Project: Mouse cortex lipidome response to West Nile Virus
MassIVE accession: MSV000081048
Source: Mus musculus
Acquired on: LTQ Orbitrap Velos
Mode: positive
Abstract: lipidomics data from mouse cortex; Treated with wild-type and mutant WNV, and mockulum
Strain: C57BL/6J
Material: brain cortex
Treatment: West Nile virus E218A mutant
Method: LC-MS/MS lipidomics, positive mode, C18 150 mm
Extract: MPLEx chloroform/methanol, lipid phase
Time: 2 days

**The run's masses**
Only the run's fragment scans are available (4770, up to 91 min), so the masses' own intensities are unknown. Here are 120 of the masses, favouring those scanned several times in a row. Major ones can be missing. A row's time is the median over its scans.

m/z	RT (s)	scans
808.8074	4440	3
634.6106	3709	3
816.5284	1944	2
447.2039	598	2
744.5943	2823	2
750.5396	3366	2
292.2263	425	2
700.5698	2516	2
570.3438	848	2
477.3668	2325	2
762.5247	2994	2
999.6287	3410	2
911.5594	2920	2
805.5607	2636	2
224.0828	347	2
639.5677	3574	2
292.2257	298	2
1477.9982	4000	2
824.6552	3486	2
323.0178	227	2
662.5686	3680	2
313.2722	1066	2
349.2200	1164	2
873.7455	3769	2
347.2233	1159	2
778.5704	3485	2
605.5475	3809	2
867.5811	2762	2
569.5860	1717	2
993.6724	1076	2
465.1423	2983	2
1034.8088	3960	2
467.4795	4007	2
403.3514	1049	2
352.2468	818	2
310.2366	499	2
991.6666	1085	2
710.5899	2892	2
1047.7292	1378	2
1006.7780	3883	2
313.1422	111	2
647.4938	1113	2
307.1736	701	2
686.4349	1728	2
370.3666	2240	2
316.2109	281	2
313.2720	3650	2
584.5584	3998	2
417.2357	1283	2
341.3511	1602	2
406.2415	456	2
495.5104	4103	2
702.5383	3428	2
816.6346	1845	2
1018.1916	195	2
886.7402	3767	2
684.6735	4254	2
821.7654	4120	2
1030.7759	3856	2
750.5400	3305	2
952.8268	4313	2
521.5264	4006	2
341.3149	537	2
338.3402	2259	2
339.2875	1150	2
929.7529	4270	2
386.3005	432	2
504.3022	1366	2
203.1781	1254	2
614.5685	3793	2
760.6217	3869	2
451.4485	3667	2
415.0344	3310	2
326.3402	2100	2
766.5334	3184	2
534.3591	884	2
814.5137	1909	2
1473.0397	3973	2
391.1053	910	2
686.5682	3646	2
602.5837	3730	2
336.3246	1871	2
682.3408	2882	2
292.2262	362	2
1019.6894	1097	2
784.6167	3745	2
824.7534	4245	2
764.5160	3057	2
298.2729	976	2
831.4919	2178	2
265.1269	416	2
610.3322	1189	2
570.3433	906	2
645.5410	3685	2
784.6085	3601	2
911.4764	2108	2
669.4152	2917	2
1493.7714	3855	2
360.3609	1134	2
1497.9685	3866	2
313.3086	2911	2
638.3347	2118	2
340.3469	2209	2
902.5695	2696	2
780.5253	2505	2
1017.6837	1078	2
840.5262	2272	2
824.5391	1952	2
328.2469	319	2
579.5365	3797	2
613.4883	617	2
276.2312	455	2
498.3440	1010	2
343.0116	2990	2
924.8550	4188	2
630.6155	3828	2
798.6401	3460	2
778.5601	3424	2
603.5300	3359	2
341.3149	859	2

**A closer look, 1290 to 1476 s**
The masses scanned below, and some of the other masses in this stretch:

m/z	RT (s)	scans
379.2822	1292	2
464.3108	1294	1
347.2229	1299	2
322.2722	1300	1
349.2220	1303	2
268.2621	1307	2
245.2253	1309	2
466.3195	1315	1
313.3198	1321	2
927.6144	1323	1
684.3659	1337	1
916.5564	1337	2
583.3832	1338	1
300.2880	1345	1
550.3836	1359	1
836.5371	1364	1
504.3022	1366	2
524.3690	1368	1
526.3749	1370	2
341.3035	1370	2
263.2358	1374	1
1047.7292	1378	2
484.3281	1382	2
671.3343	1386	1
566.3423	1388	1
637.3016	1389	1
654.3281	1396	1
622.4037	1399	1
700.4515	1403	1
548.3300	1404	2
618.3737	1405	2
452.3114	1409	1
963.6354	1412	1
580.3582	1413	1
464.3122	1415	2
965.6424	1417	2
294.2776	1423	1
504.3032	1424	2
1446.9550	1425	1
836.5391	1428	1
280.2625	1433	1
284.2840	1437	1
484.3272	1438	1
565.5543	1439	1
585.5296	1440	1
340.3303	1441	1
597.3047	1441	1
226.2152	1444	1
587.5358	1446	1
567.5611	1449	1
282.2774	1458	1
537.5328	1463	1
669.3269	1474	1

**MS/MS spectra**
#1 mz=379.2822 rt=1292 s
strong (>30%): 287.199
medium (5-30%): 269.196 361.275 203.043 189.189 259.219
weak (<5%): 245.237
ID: Ion formula C23H39O4+; adduct and structure open. A better scan would help confirm this. Some main peaks are unassigned, so the spectrum may be mixed.

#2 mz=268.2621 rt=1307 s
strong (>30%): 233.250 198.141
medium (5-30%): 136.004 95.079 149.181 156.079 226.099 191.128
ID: Ion formula C17H34NO+; adduct and structure open. A better scan would help confirm this. Some main peaks are unassigned, so the spectrum may be mixed.

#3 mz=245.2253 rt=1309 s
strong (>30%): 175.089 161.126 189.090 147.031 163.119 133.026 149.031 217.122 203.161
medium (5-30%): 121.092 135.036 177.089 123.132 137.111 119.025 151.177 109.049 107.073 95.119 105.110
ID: Ion formula C18H29+; adduct and structure open. A better scan would help confirm this. Some main peaks are unassigned, so the spectrum may be mixed.

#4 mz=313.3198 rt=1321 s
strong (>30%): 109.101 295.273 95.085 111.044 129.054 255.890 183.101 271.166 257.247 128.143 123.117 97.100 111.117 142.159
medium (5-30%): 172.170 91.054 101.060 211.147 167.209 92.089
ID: Low-mass fragments fit 142.159 C9H20N+, 128.143 C8H18N+, 111.117 C8H15+, 111.044 C6H7O2+, 109.101 C8H13+, 101.060 C5H9O2+, 97.100 C7H13+, 95.085 C7H11+, 91.054 C7H7+. Possible markers: 91.054 (benzyl or tropylium). Formula: undetermined. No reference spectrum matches.

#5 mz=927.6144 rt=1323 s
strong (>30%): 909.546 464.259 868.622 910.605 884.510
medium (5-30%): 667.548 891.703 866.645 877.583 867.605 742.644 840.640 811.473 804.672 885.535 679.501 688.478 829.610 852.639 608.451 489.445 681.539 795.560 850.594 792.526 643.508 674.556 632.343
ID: Best ion formula, uncertain: C46H93N2O12P2+. Another ion of the same compound would help confirm this.

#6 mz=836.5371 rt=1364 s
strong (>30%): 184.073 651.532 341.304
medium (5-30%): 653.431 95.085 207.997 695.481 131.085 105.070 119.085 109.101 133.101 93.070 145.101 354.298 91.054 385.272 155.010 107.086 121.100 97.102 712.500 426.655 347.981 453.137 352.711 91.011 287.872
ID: Level 3: PS 40:6 | C46H78NO10P | [M+H]+.
Peaks: 354.298 = C21H40NO3+ | 341.304 = C21H41O3+ | 155.010 = C3H8O5P+ | 145.101 = C11H13+ | 133.101 = C10H13+ | 131.085 = C10H11+ | 121.100 = C9H13+ | 119.085 = C9H11+ | 109.101 = C8H13+ | 107.086 = C8H11+ | 105.070 = C8H9+ | 95.085 = C7H11+ | 93.070 = C7H9+ | 91.054 = C7H7+

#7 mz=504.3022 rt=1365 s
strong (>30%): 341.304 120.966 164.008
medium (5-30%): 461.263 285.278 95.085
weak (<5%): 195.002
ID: Probably LPE 18:0, C23H48NO7P, as [M+Na]+. Confidence 0.75.
Peaks: 461.263 = C21H43NaO7P+ | 341.304 = C21H41O3+ | 285.278 = C18H37O2+ | 195.002 = C3H9NaO6P+ | 164.008 = C2H8NNaO4P+ | 95.085 = C7H11+

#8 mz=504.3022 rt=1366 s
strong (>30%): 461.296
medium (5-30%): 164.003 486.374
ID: Ion formula C23H48NNaO7P+; adduct and structure open. A better scan would help confirm this. Some main peaks are unassigned, so the spectrum may be mixed.

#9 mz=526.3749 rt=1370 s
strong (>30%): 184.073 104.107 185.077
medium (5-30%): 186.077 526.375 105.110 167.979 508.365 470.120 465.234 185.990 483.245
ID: Ion formula C26H55NO7P+; adduct and structure open. Confidence 0.97. Class: Glycerophospholipids. What was isolated is the M+2 isotope of that ion.

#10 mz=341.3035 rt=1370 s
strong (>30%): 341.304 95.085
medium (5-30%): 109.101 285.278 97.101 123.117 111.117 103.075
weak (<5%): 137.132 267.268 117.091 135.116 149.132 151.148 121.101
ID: Ion formula C21H41O3+; adduct and structure open. Confidence 1.00. Class: Glycerolipids.
Peaks: 341.304 = C21H41O3+ precursor | 285.278 = C18H37O2+ | 267.268 = C18H35O+ | 151.148 = C11H19+ | 149.132 = C11H17+ | 137.132 = C10H17+ | 135.116 = C10H15+ | 123.117 = C9H15+ | 121.101 = C9H13+ | 117.091 = C6H13O2+ | 111.117 = C8H15+ | 109.101 = C8H13+ | 103.075 = C5H11O2+ | 97.101 = C7H13+ | 95.085 = C7H11+

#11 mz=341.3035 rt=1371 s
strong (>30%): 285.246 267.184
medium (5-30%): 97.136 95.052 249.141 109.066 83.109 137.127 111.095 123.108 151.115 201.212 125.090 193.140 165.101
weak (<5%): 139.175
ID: Ion formula C21H41O3+; adduct and structure open. A better scan would help confirm this. Some main peaks are unassigned, so the spectrum may be mixed.

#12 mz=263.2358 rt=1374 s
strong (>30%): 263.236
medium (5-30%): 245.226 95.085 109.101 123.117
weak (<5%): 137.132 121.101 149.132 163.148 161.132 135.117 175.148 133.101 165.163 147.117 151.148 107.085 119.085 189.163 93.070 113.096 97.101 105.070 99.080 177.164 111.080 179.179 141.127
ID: Ion formula C18H31O+; adduct and structure open. Confidence 1.00.
Peaks: 263.236 = C18H31O+ precursor | 245.226 = C18H29+ | 189.163 = C14H21+ | 179.179 = C13H23+ | 177.164 = C13H21+ | 175.148 = C13H19+ | 165.163 = C12H21+ | 163.148 = C12H19+ | 161.132 = C12H17+ | 151.148 = C11H19+ | 149.132 = C11H17+ | 147.117 = C11H15+ | 141.127 = C9H17O+ | 137.132 = C10H17+ | 135.117 = C10H15+ | 133.101 = C10H13+ | 123.117 = C9H15+ | 121.101 = C9H13+ | 119.085 = C9H11+ | 113.096 = C7H13O+ | 111.080 = C7H11O+ | 109.101 = C8H13+ | 107.085 = C8H11+ | 105.070 = C8H9+ | 99.080 = C6H11O+ | 97.101 = C7H13+ | 95.085 = C7H11+ | 93.070 = C7H9+

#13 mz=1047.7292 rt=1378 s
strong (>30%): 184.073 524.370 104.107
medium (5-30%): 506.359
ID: Ion formula C52H109N2O14P2+; adduct and structure open. Confidence 0.99. Class: Glycerophospholipids.
Peaks: 506.359 = C26H53NO6P+ | 184.073 = C5H15NO4P+ | 104.107 = C5H14NO+

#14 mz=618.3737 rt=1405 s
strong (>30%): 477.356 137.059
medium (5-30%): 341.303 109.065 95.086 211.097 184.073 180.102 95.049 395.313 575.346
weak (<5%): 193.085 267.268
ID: Ion formula C31H57NO9P+; adduct and structure open. Confidence 0.96. Class: Glycerophospholipids.
Peaks: 477.356 = C29H49O5+ | 395.313 = C24H43O4+ | 341.303 = C21H41O3+ | 267.268 = C18H35O+ | 211.097 = C11H15O4+ | 193.085 = C11H13O3+ | 184.073 = C5H15NO4P+ | 180.102 = C10H14NO2+ | 137.059 = C8H9O2+ | 109.065 = C7H9O+ | 95.086 = C7H11+ | 95.049 = C6H7O+

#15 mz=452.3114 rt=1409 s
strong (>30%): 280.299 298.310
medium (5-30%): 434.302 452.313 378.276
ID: A weak lead: LPE O-17:1, C22H46NO6P, [M+H]+. Confidence 0.64.
Peaks: 452.313 = C22H47NO6P+ precursor | 434.302 = C22H45NO5P+ | 378.276 = C19H41NO4P+ | 298.310 = C19H40NO+ | 280.299 = C19H38N+

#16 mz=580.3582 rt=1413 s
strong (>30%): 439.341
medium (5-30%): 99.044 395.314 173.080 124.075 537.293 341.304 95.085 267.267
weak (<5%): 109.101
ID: Ion formula C28H55NO9P+; adduct and structure open. Confidence 0.99.
Peaks: 439.341 = C26H47O5+ | 395.314 = C24H43O4+ | 341.304 = C21H41O3+ | 267.267 = C18H35O+ | 173.080 = C8H13O4+ | 124.075 = C7H10NO+ | 109.101 = C8H13+ | 99.044 = C5H7O2+ | 95.085 = C7H11+

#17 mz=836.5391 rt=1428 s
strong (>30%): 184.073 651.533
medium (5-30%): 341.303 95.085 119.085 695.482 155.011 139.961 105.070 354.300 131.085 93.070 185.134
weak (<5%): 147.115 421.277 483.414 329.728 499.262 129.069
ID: PS 40:6, C46H78NO10P, [M+H]+; phosphatidylserine by its class-specific fragments. Sum composition; the individual chains are not resolved.
Peaks: 695.482 = C36H72O10P+ | 354.300 = C21H40NO3+ | 341.303 = C21H41O3+ | 155.011 = C3H8O5P+ | 131.085 = C10H11+ | 119.085 = C9H11+ | 105.070 = C8H9+ | 95.085 = C7H11+ | 93.070 = C7H9+

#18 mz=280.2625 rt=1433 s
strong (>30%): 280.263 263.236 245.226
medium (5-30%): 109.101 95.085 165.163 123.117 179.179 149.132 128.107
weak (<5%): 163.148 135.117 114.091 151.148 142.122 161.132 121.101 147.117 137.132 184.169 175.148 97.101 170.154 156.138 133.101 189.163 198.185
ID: Ion formula C18H34NO+; adduct and structure open. Confidence 1.00.
Peaks: 280.263 = C18H34NO+ precursor | 263.236 = C18H31O+ | 245.226 = C18H29+ | 198.185 = C12H24NO+ | 184.169 = C11H22NO+ | 179.179 = C13H23+ | 170.154 = C10H20NO+ | 165.163 = C12H21+ | 163.148 = C12H19+ | 156.138 = C9H18NO+ | 151.148 = C11H19+ | 149.132 = C11H17+ | 147.117 = C11H15+ | 142.122 = C8H16NO+ | 137.132 = C10H17+ | 135.117 = C10H15+ | 133.101 = C10H13+ | 128.107 = C7H14NO+ | 123.117 = C9H15+ | 121.101 = C9H13+ | 114.091 = C6H12NO+ | 109.101 = C8H13+ | 97.101 = C7H13+ | 95.085 = C7H11+

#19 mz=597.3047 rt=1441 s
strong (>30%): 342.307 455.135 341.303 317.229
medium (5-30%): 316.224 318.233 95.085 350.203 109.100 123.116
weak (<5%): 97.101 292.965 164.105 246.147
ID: Low-mass fragments fit 123.116 C9H15+, 109.100 C8H13+, 95.085 C7H11+. Formula: undetermined. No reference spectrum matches.

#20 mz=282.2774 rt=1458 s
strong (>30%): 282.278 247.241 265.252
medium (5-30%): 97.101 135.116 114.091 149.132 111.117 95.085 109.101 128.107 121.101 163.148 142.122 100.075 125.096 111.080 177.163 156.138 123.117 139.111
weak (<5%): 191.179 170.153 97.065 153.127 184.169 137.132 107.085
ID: A weak lead: FA 18:1 amide, C18H35NO, [M+H]+. Confidence 0.50.
Peaks: 282.278 = C18H36NO+ precursor | 265.252 = C18H33O+ | 247.241 = C18H31+ | 184.169 = C11H22NO+ | 170.153 = C10H20NO+ | 156.138 = C9H18NO+ | 153.127 = C10H17O+ | 149.132 = C11H17+ | 142.122 = C8H16NO+ | 139.111 = C9H15O+ | 137.132 = C10H17+ | 135.116 = C10H15+ | 128.107 = C7H14NO+ | 125.096 = C8H13O+ | 123.117 = C9H15+ | 121.101 = C9H13+ | 114.091 = C6H12NO+ | 111.117 = C8H15+ | 111.080 = C7H11O+ | 109.101 = C8H13+ | 107.085 = C8H11+ | 100.075 = C5H10NO+ | 97.101 = C7H13+ | 97.065 = C6H9O+ | 95.085 = C7H11+

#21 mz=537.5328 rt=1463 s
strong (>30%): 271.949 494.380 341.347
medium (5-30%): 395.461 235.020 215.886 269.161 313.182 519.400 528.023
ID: Reads as siloxane background ion. A better scan would help confirm this. Confidence 0.93.

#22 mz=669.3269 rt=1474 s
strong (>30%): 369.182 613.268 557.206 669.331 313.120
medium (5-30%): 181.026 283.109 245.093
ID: Neutral losses: C4H8 to 613.268. Candidate ion formulas, none certain: C41H46N2NaO5+, score 0.24. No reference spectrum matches.

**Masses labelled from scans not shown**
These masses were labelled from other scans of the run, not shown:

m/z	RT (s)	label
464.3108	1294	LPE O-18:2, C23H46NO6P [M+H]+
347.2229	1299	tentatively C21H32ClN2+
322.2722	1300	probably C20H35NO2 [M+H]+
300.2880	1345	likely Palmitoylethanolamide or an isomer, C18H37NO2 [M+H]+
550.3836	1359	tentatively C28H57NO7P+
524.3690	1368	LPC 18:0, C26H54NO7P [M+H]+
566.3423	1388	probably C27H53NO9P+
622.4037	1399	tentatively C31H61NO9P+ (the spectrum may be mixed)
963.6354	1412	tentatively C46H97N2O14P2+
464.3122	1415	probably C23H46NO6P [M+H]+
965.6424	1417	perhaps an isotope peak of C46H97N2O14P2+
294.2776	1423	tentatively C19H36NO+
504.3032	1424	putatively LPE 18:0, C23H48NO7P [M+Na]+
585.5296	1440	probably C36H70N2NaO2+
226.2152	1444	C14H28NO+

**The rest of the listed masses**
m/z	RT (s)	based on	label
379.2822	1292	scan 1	probably C23H39O4+ (the spectrum may be mixed)
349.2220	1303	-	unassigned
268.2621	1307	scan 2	probably C17H34NO+ (the spectrum may be mixed)
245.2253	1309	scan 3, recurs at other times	probably C18H29+ (the spectrum may be mixed) (perhaps background, or a peak's tail)
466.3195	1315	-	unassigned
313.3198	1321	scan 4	unassigned
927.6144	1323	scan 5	tentatively C46H93N2O12P2+
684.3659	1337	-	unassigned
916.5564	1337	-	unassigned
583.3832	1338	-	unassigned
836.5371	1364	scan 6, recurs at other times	PS 40:6, C46H78NO10P [M+H]+ (perhaps background, or a peak's tail)
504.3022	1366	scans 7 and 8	likely LPE 18:0, C23H48NO7P [M+Na]+
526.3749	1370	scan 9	perhaps an isotope peak of C26H55NO7P+
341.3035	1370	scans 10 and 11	C21H41O3+
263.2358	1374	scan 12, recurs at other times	C18H31O+ (perhaps background, or a peak's tail)
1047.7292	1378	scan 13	C52H109N2O14P2+
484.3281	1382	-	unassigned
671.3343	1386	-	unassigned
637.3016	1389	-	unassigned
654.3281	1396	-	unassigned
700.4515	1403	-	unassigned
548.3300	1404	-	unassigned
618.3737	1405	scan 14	C31H57NO9P+
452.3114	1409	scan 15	tentatively LPE O-17:1, C22H46NO6P [M+H]+
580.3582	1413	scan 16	C28H55NO9P+
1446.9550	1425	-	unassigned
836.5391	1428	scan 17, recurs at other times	PS 40:6, C46H78NO10P [M+H]+ (perhaps background, or a peak's tail)
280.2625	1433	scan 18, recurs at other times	C18H34NO+ (perhaps background, or a peak's tail)
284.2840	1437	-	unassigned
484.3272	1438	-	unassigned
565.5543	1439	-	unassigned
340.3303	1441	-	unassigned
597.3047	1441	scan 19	unassigned
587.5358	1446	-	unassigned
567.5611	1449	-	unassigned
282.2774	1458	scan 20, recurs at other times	tentatively FA 18:1 amide, C18H35NO [M+H]+, usually a lab contaminant (perhaps background, or a peak's tail)
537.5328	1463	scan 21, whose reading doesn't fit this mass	unassigned
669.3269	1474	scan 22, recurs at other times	unassigned (perhaps background, or a peak's tail)